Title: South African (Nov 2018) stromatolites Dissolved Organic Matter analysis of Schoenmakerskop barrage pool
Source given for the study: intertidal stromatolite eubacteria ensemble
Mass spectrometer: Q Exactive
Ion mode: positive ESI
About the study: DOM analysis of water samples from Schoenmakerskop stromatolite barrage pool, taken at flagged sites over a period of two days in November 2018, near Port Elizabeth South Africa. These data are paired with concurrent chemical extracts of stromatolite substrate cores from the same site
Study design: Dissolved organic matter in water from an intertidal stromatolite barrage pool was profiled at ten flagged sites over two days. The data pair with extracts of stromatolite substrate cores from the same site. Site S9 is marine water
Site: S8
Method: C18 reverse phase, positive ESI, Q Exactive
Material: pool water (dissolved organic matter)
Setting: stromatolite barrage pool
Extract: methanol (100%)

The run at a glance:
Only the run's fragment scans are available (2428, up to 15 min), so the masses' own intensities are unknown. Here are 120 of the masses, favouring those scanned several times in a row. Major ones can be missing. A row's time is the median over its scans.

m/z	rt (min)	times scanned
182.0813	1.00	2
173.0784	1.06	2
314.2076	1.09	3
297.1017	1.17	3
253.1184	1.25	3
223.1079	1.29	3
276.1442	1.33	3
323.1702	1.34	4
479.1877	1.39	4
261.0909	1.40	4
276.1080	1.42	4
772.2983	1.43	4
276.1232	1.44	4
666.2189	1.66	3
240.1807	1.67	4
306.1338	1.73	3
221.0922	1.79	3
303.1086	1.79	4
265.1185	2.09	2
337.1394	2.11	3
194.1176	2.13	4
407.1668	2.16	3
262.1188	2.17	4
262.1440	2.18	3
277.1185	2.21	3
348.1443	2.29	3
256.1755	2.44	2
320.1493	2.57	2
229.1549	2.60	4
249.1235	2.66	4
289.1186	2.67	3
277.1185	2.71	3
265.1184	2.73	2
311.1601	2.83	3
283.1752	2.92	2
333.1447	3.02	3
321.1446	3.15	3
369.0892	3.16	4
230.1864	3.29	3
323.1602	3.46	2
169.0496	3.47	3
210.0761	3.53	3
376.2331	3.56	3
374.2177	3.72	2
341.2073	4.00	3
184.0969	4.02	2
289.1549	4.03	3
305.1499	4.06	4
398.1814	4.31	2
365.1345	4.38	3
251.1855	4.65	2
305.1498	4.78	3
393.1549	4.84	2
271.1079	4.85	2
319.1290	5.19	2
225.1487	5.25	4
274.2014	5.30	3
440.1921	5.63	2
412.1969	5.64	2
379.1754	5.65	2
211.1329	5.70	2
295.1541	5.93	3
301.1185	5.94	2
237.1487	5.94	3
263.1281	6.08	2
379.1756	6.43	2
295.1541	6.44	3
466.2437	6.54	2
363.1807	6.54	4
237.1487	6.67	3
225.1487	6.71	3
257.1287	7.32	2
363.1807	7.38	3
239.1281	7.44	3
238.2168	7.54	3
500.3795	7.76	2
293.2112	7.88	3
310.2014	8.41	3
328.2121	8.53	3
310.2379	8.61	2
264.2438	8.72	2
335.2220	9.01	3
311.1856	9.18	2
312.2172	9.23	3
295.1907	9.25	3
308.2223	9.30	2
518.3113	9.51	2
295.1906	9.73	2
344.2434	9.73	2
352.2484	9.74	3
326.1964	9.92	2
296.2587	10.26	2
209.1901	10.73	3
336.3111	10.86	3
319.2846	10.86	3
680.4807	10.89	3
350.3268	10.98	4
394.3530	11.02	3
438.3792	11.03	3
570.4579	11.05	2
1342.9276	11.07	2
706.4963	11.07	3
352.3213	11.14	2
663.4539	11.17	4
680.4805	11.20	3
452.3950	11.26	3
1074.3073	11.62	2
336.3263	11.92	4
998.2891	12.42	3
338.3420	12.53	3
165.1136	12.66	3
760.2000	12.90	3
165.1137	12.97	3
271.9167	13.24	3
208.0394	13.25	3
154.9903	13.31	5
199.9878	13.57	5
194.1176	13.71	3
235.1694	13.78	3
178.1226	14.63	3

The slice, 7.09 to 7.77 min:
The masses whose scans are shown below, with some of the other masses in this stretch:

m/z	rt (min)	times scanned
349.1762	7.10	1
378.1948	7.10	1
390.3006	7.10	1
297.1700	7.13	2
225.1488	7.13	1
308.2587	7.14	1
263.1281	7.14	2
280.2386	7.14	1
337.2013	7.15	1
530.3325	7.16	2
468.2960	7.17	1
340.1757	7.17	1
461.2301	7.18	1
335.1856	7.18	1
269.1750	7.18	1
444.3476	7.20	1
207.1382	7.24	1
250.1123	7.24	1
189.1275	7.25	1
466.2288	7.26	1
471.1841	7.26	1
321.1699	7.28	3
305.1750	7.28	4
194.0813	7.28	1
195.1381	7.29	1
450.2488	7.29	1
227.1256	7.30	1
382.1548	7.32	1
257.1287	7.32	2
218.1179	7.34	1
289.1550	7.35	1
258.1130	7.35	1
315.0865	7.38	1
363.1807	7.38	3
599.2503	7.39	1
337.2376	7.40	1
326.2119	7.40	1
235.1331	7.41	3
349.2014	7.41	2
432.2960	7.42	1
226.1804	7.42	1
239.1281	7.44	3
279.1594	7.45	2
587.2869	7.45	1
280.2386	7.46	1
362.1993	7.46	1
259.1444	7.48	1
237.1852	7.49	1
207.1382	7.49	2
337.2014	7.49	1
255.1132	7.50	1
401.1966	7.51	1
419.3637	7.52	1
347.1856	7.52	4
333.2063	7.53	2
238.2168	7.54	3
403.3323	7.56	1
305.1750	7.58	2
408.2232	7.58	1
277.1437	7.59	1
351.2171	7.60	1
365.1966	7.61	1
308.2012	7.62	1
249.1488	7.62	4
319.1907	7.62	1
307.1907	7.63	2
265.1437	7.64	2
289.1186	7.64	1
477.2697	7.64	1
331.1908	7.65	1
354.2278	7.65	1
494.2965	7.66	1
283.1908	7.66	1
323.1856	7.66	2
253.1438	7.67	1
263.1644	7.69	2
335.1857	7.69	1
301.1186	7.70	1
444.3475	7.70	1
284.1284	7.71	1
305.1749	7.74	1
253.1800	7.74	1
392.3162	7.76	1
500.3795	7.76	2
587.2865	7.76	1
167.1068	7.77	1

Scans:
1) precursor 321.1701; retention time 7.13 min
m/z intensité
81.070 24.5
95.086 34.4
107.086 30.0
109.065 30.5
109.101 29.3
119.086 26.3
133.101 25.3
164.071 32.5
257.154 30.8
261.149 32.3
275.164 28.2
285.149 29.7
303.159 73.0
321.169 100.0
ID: Composition C18H25O5+; not identified further.
Annotated peaks: m/z 81.070 C6H9+; m/z 95.086 C7H11+; m/z 107.086 C8H11+; m/z 109.065 C7H9O+; m/z 109.101 C8H13+; m/z 119.086 C9H11+; m/z 257.154 C17H21O2+; m/z 261.149 C16H21O3+; m/z 275.164 C17H23O3+; m/z 285.149 C18H21O3+; m/z 303.159 C18H23O4+; m/z 321.169 C18H25O5+ (precursor)

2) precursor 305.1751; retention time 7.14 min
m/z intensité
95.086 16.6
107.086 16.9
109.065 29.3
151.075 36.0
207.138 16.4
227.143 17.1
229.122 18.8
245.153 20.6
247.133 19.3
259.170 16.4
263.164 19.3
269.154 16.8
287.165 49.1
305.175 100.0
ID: Composition C18H25O4+; not identified further.
Annotated peaks: m/z 95.086 C7H11+; m/z 107.086 C8H11+; m/z 109.065 C7H9O+; m/z 151.075 C9H11O2+; m/z 207.138 C13H19O2+; m/z 227.143 C16H19O+; m/z 229.122 C15H17O2+; m/z 245.153 C16H21O2+; m/z 247.133 C15H19O3+; m/z 259.170 C17H23O2+; m/z 263.164 C16H23O3+; m/z 269.154 C18H21O2+; m/z 287.165 C18H23O3+; m/z 305.175 C18H25O4+ (precursor)

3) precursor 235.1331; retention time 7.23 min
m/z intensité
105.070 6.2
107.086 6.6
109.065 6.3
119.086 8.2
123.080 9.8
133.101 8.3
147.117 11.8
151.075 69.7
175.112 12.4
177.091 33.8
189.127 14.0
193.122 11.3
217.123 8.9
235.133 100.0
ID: Ion C14H19O3+, likely [M+H]+ of C14H18O3; structure open.
Annotated peaks: m/z 105.070 C8H9+; m/z 107.086 C8H11+; m/z 109.065 C7H9O+; m/z 119.086 C9H11+; m/z 123.080 C8H11O+; m/z 147.117 C11H15+; m/z 151.075 C9H11O2+; m/z 175.112 C12H15O+; m/z 177.091 C11H13O2+; m/z 189.127 C13H17O+; m/z 193.122 C12H17O2+; m/z 217.123 C14H17O2+; m/z 235.133 C14H19O3+ (precursor)

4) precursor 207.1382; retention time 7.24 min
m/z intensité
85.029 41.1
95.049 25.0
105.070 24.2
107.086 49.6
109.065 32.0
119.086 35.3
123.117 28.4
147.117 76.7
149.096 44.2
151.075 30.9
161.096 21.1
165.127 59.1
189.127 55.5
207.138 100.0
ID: Composition C13H19O2+; not identified further. Possibly formed in the source.
Annotated peaks: m/z 85.029 C4H5O2+; m/z 95.049 C6H7O+; m/z 105.070 C8H9+; m/z 107.086 C8H11+; m/z 109.065 C7H9O+; m/z 119.086 C9H11+; m/z 123.117 C9H15+; m/z 147.117 C11H15+; m/z 149.096 C10H13O+; m/z 151.075 C9H11O2+; m/z 161.096 C11H13O+; m/z 165.127 C11H17O+; m/z 189.127 C13H17O+; m/z 207.138 C13H19O2+ (precursor)

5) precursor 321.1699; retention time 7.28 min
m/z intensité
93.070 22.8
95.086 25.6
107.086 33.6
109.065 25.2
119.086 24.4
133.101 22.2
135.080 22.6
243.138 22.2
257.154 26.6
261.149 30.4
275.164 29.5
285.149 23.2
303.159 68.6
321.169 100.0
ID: Ion C18H25O5+, likely [M+H]+ of C18H24O5; structure open.
Annotated peaks: m/z 93.070 C7H9+; m/z 95.086 C7H11+; m/z 107.086 C8H11+; m/z 109.065 C7H9O+; m/z 119.086 C9H11+; m/z 135.080 C9H11O+; m/z 243.138 C16H19O2+; m/z 257.154 C17H21O2+; m/z 261.149 C16H21O3+; m/z 275.164 C17H23O3+; m/z 285.149 C18H21O3+; m/z 303.159 C18H23O4+; m/z 321.169 C18H25O5+ (precursor)

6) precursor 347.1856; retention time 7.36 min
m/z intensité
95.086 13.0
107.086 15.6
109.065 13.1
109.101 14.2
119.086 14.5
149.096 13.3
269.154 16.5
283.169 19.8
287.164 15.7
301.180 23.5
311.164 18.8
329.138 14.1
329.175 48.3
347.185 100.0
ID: Composition C20H27O5+; not identified further.
Annotated peaks: m/z 95.086 C7H11+; m/z 107.086 C8H11+; m/z 109.065 C7H9O+; m/z 109.101 C8H13+; m/z 119.086 C9H11+; m/z 149.096 C10H13O+; m/z 269.154 C18H21O2+; m/z 283.169 C19H23O2+; m/z 287.164 C18H23O3+; m/z 301.180 C19H25O3+; m/z 311.164 C20H23O3+; m/z 329.175 C20H25O4+; m/z 347.185 C20H27O5+ (precursor)

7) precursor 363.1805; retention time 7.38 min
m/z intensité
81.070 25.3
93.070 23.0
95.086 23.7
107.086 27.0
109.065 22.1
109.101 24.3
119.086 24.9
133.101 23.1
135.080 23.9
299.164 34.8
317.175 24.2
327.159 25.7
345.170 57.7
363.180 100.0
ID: Ion C20H27O6+, likely [M+H]+ of C20H26O6; structure open.
Annotated peaks: m/z 81.070 C6H9+; m/z 93.070 C7H9+; m/z 95.086 C7H11+; m/z 107.086 C8H11+; m/z 109.065 C7H9O+; m/z 109.101 C8H13+; m/z 119.086 C9H11+; m/z 135.080 C9H11O+; m/z 299.164 C19H23O3+; m/z 317.175 C19H25O4+; m/z 327.159 C20H23O4+; m/z 345.170 C20H25O5+; m/z 363.180 C20H27O6+ (precursor)

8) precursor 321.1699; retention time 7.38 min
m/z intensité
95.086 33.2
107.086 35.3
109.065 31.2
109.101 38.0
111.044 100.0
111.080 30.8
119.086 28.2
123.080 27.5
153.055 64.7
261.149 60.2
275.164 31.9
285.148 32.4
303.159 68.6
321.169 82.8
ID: Ion C18H25O5+, likely [M+H]+ of C18H24O5; structure open.
Annotated peaks: m/z 95.086 C7H11+; m/z 107.086 C8H11+; m/z 109.065 C7H9O+; m/z 109.101 C8H13+; m/z 111.044 C6H7O2+; m/z 111.080 C7H11O+; m/z 119.086 C9H11+; m/z 123.080 C8H11O+; m/z 153.055 C8H9O3+; m/z 261.149 C16H21O3+; m/z 275.164 C17H23O3+; m/z 285.148 C18H21O3+; m/z 303.159 C18H23O4+; m/z 321.169 C18H25O5+ (precursor)

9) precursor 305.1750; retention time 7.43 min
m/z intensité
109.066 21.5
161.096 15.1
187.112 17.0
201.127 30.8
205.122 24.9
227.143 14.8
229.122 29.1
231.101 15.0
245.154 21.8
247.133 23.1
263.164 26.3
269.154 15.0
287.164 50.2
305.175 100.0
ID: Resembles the [M+H]+ spectrum of parthenolide (C=C1C(=O)OC2C1CCC(C)=CCCC1(C)OC21, m/z 249.1485); the precursor differs by +C3H4O. 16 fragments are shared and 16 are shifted. Likely C18H24O4, observed as [M+H]+. Treat the relationship as a lead only.
Annotated peaks: m/z 161.096 C11H13O+; m/z 187.112 C13H15O+; m/z 201.127 C14H17O+; m/z 227.143 C16H19O+; m/z 229.122 C15H17O2+; m/z 231.101 C14H15O3+; m/z 245.154 C16H21O2+; m/z 247.133 C15H19O3+; m/z 269.154 C18H21O2+; m/z 287.164 C18H23O3+; m/z 305.175 C18H25O4+ (precursor)

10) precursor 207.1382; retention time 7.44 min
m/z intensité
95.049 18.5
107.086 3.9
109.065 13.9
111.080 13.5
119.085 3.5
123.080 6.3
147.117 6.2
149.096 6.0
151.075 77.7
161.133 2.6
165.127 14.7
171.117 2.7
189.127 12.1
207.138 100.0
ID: Composition C13H19O2+; not identified further.
Annotated peaks: m/z 95.049 C6H7O+; m/z 107.086 C8H11+; m/z 109.065 C7H9O+; m/z 111.080 C7H11O+; m/z 119.085 C9H11+; m/z 123.080 C8H11O+; m/z 147.117 C11H15+; m/z 149.096 C10H13O+; m/z 151.075 C9H11O2+; m/z 165.127 C11H17O+; m/z 189.127 C13H17O+; m/z 207.138 C13H19O2+ (precursor)

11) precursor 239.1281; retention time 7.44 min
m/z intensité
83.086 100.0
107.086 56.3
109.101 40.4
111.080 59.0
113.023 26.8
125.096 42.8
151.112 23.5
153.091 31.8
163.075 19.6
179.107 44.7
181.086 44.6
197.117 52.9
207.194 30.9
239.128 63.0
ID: Composition C13H19O4+; not identified further.
Annotated peaks: m/z 83.086 C6H11+; m/z 107.086 C8H11+; m/z 109.101 C8H13+; m/z 111.080 C7H11O+; m/z 113.023 C5H5O3+; m/z 125.096 C8H13O+; m/z 151.112 C10H15O+; m/z 153.091 C9H13O2+; m/z 163.075 C10H11O2+; m/z 179.107 C11H15O2+; m/z 181.086 C10H13O3+; m/z 197.117 C11H17O3+; m/z 239.128 C13H19O4+ (precursor)

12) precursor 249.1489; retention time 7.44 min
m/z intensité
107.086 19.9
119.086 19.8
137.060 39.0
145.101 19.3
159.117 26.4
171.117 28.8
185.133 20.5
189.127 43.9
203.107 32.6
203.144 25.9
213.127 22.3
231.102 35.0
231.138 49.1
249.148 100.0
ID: Composition C15H21O3+; not identified further.
Annotated peaks: m/z 107.086 C8H11+; m/z 119.086 C9H11+; m/z 137.060 C8H9O2+; m/z 145.101 C11H13+; m/z 159.117 C12H15+; m/z 171.117 C13H15+; m/z 185.133 C14H17+; m/z 189.127 C13H17O+; m/z 203.107 C13H15O2+; m/z 203.144 C14H19O+; m/z 213.127 C15H17O+; m/z 231.138 C15H19O2+; m/z 249.148 C15H21O3+ (precursor)

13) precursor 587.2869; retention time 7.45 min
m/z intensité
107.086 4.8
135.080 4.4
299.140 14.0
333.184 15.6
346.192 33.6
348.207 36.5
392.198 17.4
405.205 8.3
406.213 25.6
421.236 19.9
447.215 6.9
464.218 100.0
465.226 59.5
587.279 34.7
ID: Ion C33H39N4O6+, likely [M+H]+ of C33H38N4O6; structure open.
Annotated peaks: m/z 107.086 C8H11+; m/z 135.080 C9H11O+; m/z 299.140 C17H19N2O3+; m/z 346.192 C22H24N3O+; m/z 348.207 C22H26N3O+; m/z 405.205 C26H29O4+; m/z 406.213 C24H28N3O3+; m/z 464.218 C26H30N3O5+; m/z 465.226 C28H33O6+; m/z 587.279 C33H39N4O6+ (precursor)
Candidates for C33H38N4O6 [M+H]+, with the chance of each: C=CC1=C(C)C(Cc2[nH]c(C=c3[nH]c(=CC4=NC(=O)C(C)C4=CC)c(C)c3CCC(=O)O)c(CCC(=O)O)c2C)NC1=O 46%; not listed 54%

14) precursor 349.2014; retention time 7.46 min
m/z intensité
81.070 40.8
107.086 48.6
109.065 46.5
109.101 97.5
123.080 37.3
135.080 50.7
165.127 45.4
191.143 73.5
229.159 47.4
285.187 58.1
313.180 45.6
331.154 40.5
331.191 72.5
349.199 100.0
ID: Composition C20H29O5+; not identified further.
Annotated peaks: m/z 81.070 C6H9+; m/z 107.086 C8H11+; m/z 109.065 C7H9O+; m/z 109.101 C8H13+; m/z 123.080 C8H11O+; m/z 135.080 C9H11O+; m/z 165.127 C11H17O+; m/z 191.143 C13H19O+; m/z 229.159 C16H21O+; m/z 313.180 C20H25O3+; m/z 331.191 C20H27O4+; m/z 349.199 C20H29O5+ (precursor)

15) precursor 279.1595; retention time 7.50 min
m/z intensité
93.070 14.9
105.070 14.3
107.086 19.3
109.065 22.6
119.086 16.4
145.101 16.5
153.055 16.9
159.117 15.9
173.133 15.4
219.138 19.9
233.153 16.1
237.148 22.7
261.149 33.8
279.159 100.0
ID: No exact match. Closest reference: Dihydroartemisinin, CC1CCC2C(C)C(O)OC3OC4(C)CCC1C32OO4 ([M+H-2H2O]+ 249.1485), shifted by +30.0106 (+CH2O). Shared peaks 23, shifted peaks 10. Ion formula C16H23O4+. The link is tentative.
Annotated peaks: m/z 93.070 C7H9+; m/z 105.070 C8H9+; m/z 107.086 C8H11+; m/z 109.065 C7H9O+; m/z 119.086 C9H11+; m/z 145.101 C11H13+; m/z 219.138 C14H19O2+; m/z 233.153 C15H21O2+; m/z 261.149 C16H21O3+; m/z 279.159 C16H23O4+ (precursor)

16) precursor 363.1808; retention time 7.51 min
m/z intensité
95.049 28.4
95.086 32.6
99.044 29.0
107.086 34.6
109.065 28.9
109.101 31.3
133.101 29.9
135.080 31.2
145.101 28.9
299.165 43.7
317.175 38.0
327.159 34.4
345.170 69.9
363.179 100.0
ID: Ion C20H27O6+, likely [M+H]+ of C20H26O6; structure open.
Annotated peaks: m/z 95.049 C6H7O+; m/z 95.086 C7H11+; m/z 99.044 C5H7O2+; m/z 107.086 C8H11+; m/z 109.065 C7H9O+; m/z 109.101 C8H13+; m/z 135.080 C9H11O+; m/z 145.101 C11H13+; m/z 299.165 C19H23O3+; m/z 317.175 C19H25O4+; m/z 327.159 C20H23O4+; m/z 345.170 C20H25O5+; m/z 363.179 C20H27O6+ (precursor)

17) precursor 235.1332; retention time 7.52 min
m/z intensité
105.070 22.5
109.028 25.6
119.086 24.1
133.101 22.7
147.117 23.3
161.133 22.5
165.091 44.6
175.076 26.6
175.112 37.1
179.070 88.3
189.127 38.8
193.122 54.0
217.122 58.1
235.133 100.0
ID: Composition C14H19O3+; not identified further.
Annotated peaks: m/z 105.070 C8H9+; m/z 109.028 C6H5O2+; m/z 119.086 C9H11+; m/z 147.117 C11H15+; m/z 161.133 C12H17+; m/z 165.091 C10H13O2+; m/z 175.076 C11H11O2+; m/z 175.112 C12H15O+; m/z 179.070 C10H11O3+; m/z 189.127 C13H17O+; m/z 193.122 C12H17O2+; m/z 217.122 C14H17O2+; m/z 235.133 C14H19O3+ (precursor)

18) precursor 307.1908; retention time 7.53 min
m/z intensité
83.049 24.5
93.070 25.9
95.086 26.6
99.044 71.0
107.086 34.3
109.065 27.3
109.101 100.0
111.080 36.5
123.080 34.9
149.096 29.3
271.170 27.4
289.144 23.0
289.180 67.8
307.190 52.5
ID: Composition C18H27O4+; not identified further.
Annotated peaks: m/z 83.049 C5H7O+; m/z 93.070 C7H9+; m/z 95.086 C7H11+; m/z 99.044 C5H7O2+; m/z 107.086 C8H11+; m/z 109.065 C7H9O+; m/z 109.101 C8H13+; m/z 111.080 C7H11O+; m/z 123.080 C8H11O+; m/z 149.096 C10H13O+; m/z 271.170 C18H23O2+; m/z 289.180 C18H25O3+; m/z 307.190 C18H27O4+ (precursor)

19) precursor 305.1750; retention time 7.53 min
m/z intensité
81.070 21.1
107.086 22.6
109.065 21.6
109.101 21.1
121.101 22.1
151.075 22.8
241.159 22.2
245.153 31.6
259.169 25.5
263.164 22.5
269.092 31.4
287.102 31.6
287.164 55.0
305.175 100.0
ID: Composition C18H25O4+; not identified further.
Annotated peaks: m/z 81.070 C6H9+; m/z 107.086 C8H11+; m/z 109.065 C7H9O+; m/z 109.101 C8H13+; m/z 151.075 C9H11O2+; m/z 241.159 C17H21O+; m/z 245.153 C16H21O2+; m/z 259.169 C17H23O2+; m/z 263.164 C16H23O3+; m/z 287.164 C18H23O3+; m/z 305.175 C18H25O4+ (precursor)

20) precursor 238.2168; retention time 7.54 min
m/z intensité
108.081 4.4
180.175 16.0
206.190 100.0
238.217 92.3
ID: Composition C15H28NO+; not identified further.
Annotated peaks: m/z 108.081 C7H10N+; m/z 180.175 C12H22N+; m/z 206.190 C14H24N+; m/z 238.217 C15H28NO+ (precursor)

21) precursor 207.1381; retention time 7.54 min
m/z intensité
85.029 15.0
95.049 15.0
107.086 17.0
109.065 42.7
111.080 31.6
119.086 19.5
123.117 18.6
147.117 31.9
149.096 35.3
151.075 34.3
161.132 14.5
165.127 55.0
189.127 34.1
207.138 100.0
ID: Composition C13H19O2+; not identified further.
Annotated peaks: m/z 85.029 C4H5O2+; m/z 95.049 C6H7O+; m/z 107.086 C8H11+; m/z 109.065 C7H9O+; m/z 111.080 C7H11O+; m/z 119.086 C9H11+; m/z 123.117 C9H15+; m/z 147.117 C11H15+; m/z 149.096 C10H13O+; m/z 151.075 C9H11O2+; m/z 161.132 C12H17+; m/z 165.127 C11H17O+; m/z 189.127 C13H17O+; m/z 207.138 C13H19O2+ (precursor)

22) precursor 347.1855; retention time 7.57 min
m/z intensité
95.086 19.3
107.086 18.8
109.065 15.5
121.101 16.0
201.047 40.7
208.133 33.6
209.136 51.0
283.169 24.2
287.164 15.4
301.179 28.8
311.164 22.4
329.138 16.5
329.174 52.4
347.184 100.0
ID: Composition C20H27O5+; not identified further.
Annotated peaks: m/z 95.086 C7H11+; m/z 107.086 C8H11+; m/z 109.065 C7H9O+; m/z 283.169 C19H23O2+; m/z 287.164 C18H23O3+; m/z 301.179 C19H25O3+; m/z 311.164 C20H23O3+; m/z 329.174 C20H25O4+; m/z 347.184 C20H27O5+ (precursor)

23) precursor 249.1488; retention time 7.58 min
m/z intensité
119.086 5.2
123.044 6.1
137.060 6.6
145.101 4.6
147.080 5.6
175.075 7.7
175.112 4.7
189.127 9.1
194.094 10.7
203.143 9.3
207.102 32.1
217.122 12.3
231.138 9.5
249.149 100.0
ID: Composition C15H21O3+; not identified further.
Annotated peaks: m/z 119.086 C9H11+; m/z 123.044 C7H7O2+; m/z 137.060 C8H9O2+; m/z 145.101 C11H13+; m/z 147.080 C10H11O+; m/z 175.075 C11H11O2+; m/z 175.112 C12H15O+; m/z 189.127 C13H17O+; m/z 194.094 C11H14O3+•; m/z 203.143 C14H19O+; m/z 207.102 C12H15O3+; m/z 217.122 C14H17O2+; m/z 231.138 C15H19O2+; m/z 249.149 C15H21O3+ (precursor)

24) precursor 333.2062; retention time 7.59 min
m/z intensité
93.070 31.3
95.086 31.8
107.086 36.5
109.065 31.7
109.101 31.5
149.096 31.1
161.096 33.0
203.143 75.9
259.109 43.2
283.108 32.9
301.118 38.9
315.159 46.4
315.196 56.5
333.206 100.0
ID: Composition C20H29O4+; not identified further.
Annotated peaks: m/z 93.070 C7H9+; m/z 95.086 C7H11+; m/z 107.086 C8H11+; m/z 109.065 C7H9O+; m/z 109.101 C8H13+; m/z 149.096 C10H13O+; m/z 161.096 C11H13O+; m/z 203.143 C14H19O+; m/z 315.196 C20H27O3+; m/z 333.206 C20H29O4+ (precursor)

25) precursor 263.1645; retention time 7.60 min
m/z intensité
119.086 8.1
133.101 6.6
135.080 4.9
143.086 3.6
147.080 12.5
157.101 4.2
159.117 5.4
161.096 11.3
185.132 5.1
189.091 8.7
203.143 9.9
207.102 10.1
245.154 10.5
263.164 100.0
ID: Composition C16H23O3+; not identified further.
Annotated peaks: m/z 119.086 C9H11+; m/z 135.080 C9H11O+; m/z 143.086 C11H11+; m/z 147.080 C10H11O+; m/z 157.101 C12H13+; m/z 159.117 C12H15+; m/z 161.096 C11H13O+; m/z 185.132 C14H17+; m/z 189.091 C12H13O2+; m/z 203.143 C14H19O+; m/z 207.102 C12H15O3+; m/z 245.154 C16H21O2+; m/z 263.164 C16H23O3+ (precursor)

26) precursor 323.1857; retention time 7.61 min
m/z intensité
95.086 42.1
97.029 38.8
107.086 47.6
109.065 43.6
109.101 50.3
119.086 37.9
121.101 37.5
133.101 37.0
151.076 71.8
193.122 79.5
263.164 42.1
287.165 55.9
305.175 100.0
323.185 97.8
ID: Composition C18H27O5+; not identified further.
Annotated peaks: m/z 95.086 C7H11+; m/z 97.029 C5H5O2+; m/z 107.086 C8H11+; m/z 109.065 C7H9O+; m/z 109.101 C8H13+; m/z 119.086 C9H11+; m/z 151.076 C9H11O2+; m/z 193.122 C12H17O2+; m/z 263.164 C16H23O3+; m/z 287.165 C18H23O3+; m/z 305.175 C18H25O4+; m/z 323.185 C18H27O5+ (precursor)

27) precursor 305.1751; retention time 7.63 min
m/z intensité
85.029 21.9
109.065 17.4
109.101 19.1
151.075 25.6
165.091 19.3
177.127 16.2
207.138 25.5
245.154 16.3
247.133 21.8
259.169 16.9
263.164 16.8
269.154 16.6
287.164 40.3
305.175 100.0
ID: Composition C18H25O4+; not identified further.
Annotated peaks: m/z 85.029 C4H5O2+; m/z 109.065 C7H9O+; m/z 109.101 C8H13+; m/z 151.075 C9H11O2+; m/z 165.091 C10H13O2+; m/z 177.127 C12H17O+; m/z 207.138 C13H19O2+; m/z 245.154 C16H21O2+; m/z 247.133 C15H19O3+; m/z 259.169 C17H23O2+; m/z 263.164 C16H23O3+; m/z 269.154 C18H21O2+; m/z 287.164 C18H23O3+; m/z 305.175 C18H25O4+ (precursor)

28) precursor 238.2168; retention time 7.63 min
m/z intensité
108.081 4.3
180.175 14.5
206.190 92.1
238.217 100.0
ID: Composition C15H28NO+; not identified further.
Annotated peaks: m/z 108.081 C7H10N+; m/z 180.175 C12H22N+; m/z 206.190 C14H24N+; m/z 238.217 C15H28NO+ (precursor)

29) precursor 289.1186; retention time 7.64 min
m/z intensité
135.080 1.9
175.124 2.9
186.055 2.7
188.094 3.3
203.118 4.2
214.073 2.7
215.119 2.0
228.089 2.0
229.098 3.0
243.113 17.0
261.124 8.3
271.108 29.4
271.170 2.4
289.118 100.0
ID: Ion C15H17N2O4+, likely [M+H]+ of C15H16N2O4; structure open.
Annotated peaks: m/z 135.080 C9H11O+; m/z 175.124 C11H15N2+; m/z 186.055 C11H8NO2+; m/z 188.094 C11H12N2O+•; m/z 203.118 C12H15N2O+; m/z 215.119 C13H15N2O+; m/z 229.098 C13H13N2O2+; m/z 243.113 C14H15N2O2+; m/z 261.124 C14H17N2O3+; m/z 271.108 C15H15N2O3+; m/z 289.118 C15H17N2O4+ (precursor)

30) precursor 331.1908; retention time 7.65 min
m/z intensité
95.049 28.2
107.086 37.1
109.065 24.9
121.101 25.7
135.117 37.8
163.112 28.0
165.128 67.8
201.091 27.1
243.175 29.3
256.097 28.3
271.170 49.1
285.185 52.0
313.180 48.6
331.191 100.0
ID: Composition C20H27O4+; not identified further.
Annotated peaks: m/z 95.049 C6H7O+; m/z 107.086 C8H11+; m/z 109.065 C7H9O+; m/z 135.117 C10H15+; m/z 163.112 C11H15O+; m/z 165.128 C11H17O+; m/z 201.091 C13H13O2+; m/z 243.175 C17H23O+; m/z 271.170 C18H23O2+; m/z 285.185 C19H25O2+; m/z 313.180 C20H25O3+; m/z 331.191 C20H27O4+ (precursor)

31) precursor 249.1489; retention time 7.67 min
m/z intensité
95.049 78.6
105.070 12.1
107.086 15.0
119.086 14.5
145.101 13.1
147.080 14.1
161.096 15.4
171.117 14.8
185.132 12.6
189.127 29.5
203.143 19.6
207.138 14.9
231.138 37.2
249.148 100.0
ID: Composition C15H21O3+; not identified further.
Annotated peaks: m/z 95.049 C6H7O+; m/z 105.070 C8H9+; m/z 107.086 C8H11+; m/z 119.086 C9H11+; m/z 145.101 C11H13+; m/z 147.080 C10H11O+; m/z 161.096 C11H13O+; m/z 171.117 C13H15+; m/z 185.132 C14H17+; m/z 189.127 C13H17O+; m/z 203.143 C14H19O+; m/z 207.138 C13H19O2+; m/z 231.138 C15H19O2+; m/z 249.148 C15H21O3+ (precursor)

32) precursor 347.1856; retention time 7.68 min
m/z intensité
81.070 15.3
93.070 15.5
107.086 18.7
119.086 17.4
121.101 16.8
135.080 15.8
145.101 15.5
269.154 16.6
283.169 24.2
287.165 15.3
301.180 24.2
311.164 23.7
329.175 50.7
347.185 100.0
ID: Composition C20H27O5+; not identified further.
Annotated peaks: m/z 81.070 C6H9+; m/z 93.070 C7H9+; m/z 107.086 C8H11+; m/z 119.086 C9H11+; m/z 135.080 C9H11O+; m/z 145.101 C11H13+; m/z 269.154 C18H21O2+; m/z 283.169 C19H23O2+; m/z 287.165 C18H23O3+; m/z 301.180 C19H25O3+; m/z 311.164 C20H23O3+; m/z 329.175 C20H25O4+; m/z 347.185 C20H27O5+ (precursor)

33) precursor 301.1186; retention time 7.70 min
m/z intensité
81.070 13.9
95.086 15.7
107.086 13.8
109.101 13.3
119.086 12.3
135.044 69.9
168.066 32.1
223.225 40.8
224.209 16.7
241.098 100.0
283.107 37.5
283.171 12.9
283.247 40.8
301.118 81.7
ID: Composition C16H17N2O4+; not identified further.
Annotated peaks: m/z 81.070 C6H9+; m/z 95.086 C7H11+; m/z 107.086 C8H11+; m/z 109.101 C8H13+; m/z 119.086 C9H11+; m/z 135.044 C8H7O2+; m/z 168.066 C8H10NO3+; m/z 241.098 C14H13N2O2+; m/z 283.107 C16H15N2O3+; m/z 301.118 C16H17N2O4+ (precursor)

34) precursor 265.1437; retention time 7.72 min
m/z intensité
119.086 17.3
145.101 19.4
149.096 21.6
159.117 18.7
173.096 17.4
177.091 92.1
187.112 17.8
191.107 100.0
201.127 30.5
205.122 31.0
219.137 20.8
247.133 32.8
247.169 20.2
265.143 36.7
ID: Composition C15H21O4+; not identified further.
Annotated peaks: m/z 119.086 C9H11+; m/z 145.101 C11H13+; m/z 149.096 C10H13O+; m/z 159.117 C12H15+; m/z 173.096 C12H13O+; m/z 177.091 C11H13O2+; m/z 187.112 C13H15O+; m/z 191.107 C12H15O2+; m/z 201.127 C14H17O+; m/z 205.122 C13H17O2+; m/z 219.137 C14H19O2+; m/z 247.133 C15H19O3+; m/z 265.143 C15H21O4+ (precursor)

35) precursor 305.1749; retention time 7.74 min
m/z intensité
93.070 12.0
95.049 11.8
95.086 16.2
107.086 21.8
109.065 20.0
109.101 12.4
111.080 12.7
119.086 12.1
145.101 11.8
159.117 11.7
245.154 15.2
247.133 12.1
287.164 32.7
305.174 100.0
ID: Composition C18H25O4+; not identified further.
Annotated peaks: m/z 93.070 C7H9+; m/z 95.049 C6H7O+; m/z 95.086 C7H11+; m/z 107.086 C8H11+; m/z 109.065 C7H9O+; m/z 109.101 C8H13+; m/z 111.080 C7H11O+; m/z 119.086 C9H11+; m/z 145.101 C11H13+; m/z 159.117 C12H15+; m/z 245.154 C16H21O2+; m/z 247.133 C15H19O3+; m/z 287.164 C18H23O3+; m/z 305.174 C18H25O4+ (precursor)

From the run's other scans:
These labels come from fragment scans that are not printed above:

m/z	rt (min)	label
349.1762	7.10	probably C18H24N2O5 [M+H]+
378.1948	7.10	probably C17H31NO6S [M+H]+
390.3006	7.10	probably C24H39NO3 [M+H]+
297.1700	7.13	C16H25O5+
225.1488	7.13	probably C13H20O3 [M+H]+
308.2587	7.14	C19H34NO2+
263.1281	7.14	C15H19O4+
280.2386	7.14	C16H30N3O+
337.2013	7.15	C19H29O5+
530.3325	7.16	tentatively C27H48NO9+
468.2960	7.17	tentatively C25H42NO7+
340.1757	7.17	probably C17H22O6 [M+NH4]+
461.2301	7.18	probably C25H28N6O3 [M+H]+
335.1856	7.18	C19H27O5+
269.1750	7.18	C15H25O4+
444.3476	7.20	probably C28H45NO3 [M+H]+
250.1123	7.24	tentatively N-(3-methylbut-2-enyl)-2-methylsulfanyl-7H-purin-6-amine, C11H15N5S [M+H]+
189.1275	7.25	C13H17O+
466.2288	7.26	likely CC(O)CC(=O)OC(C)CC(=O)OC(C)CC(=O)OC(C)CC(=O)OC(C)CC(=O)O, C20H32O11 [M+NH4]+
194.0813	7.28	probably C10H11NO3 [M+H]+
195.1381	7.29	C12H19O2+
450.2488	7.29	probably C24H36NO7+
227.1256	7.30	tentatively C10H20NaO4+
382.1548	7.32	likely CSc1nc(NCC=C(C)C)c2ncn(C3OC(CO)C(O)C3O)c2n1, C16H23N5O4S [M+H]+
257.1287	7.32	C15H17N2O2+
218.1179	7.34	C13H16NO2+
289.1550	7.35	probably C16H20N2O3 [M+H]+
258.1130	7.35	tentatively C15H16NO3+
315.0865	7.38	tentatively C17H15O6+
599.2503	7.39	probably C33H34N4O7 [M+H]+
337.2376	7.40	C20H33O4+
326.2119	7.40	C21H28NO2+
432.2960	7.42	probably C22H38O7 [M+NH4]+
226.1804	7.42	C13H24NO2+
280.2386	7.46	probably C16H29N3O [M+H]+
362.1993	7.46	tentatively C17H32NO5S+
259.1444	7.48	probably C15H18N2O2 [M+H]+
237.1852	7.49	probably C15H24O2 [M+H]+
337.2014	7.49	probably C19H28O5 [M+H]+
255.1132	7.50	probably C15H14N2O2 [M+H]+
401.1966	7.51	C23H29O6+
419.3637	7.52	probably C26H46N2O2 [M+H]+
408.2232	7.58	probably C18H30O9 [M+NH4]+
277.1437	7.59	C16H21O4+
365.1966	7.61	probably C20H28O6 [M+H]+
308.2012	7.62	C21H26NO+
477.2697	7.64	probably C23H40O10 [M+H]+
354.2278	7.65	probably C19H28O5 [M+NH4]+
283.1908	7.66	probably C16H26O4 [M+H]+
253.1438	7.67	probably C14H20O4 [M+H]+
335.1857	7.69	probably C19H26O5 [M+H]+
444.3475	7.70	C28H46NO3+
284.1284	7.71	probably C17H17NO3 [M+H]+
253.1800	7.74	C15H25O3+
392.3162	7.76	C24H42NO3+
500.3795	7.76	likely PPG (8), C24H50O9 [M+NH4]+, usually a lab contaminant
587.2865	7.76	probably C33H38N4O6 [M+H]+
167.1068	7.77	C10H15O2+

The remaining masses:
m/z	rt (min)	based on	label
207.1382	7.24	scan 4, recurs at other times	C13H19O2+ (perhaps background, or a peak's tail)
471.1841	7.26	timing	probably [M+Na]+ of the molecule that gives 466.2288 (C20H32O11)
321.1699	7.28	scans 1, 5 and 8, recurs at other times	probably C18H24O5 [M+H]+ (perhaps background, or a peak's tail)
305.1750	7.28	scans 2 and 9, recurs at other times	probably C18H24O4 [M+H]+ (perhaps background, or a peak's tail)
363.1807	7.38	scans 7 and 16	probably C20H26O6 [M+H]+
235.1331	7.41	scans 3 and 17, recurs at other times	probably C14H18O3 [M+H]+ (perhaps background, or a peak's tail)
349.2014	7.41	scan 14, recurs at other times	C20H29O5+ (perhaps background, or a peak's tail)
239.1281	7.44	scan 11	C13H19O4+
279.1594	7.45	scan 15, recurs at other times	C16H23O4+ (perhaps background, or a peak's tail)
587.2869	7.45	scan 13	probably C33H38N4O6 [M+H]+
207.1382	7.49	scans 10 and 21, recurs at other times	C13H19O2+ (perhaps background, or a peak's tail)
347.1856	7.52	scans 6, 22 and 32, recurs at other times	C20H27O5+ (perhaps background, or a peak's tail)
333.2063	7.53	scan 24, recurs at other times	C20H29O4+ (perhaps background, or a peak's tail)
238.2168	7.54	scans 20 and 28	C15H28NO+
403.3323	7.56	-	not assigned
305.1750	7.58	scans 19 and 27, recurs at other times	C18H25O4+ (perhaps background, or a peak's tail)
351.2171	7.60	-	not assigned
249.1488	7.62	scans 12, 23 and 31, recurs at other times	C15H21O3+ (perhaps background, or a peak's tail)
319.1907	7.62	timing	probably [M+H-H2O]+ of the molecule that gives 354.2278 (C19H28O5)
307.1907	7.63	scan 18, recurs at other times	C18H27O4+ (perhaps background, or a peak's tail)
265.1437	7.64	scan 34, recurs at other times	C15H21O4+ (perhaps background, or a peak's tail)
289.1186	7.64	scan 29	probably C15H16N2O4 [M+H]+
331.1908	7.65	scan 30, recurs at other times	C20H27O4+ (perhaps background, or a peak's tail)
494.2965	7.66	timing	probably [M+NH4]+ of the molecule that gives 477.2697 (C23H40O10)
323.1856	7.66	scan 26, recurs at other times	C18H27O5+ (perhaps background, or a peak's tail)
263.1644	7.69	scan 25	C16H23O3+
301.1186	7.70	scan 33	C16H17N2O4+
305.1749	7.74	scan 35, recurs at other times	C18H25O4+ (perhaps background, or a peak's tail)

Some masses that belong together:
- At 7.26 min, 2 masses probably come from one molecule, likely CC(O)CC(=O)OC(C)CC(=O)OC(C)CC(=O)OC(C)CC(=O)OC(C)CC(=O)O (C20H32O11): 466.2288 [M+NH4]+ and 471.1841 [M+Na]+.
- At 7.64 min, 2 masses probably come from one molecule, C23H40O10: 477.2697 [M+H]+ and 494.2965 [M+NH4]+.
- At 7.65 min, 2 masses probably come from one molecule, C19H28O5: 354.2278 [M+NH4]+ and 319.1907 [M+H-H2O]+.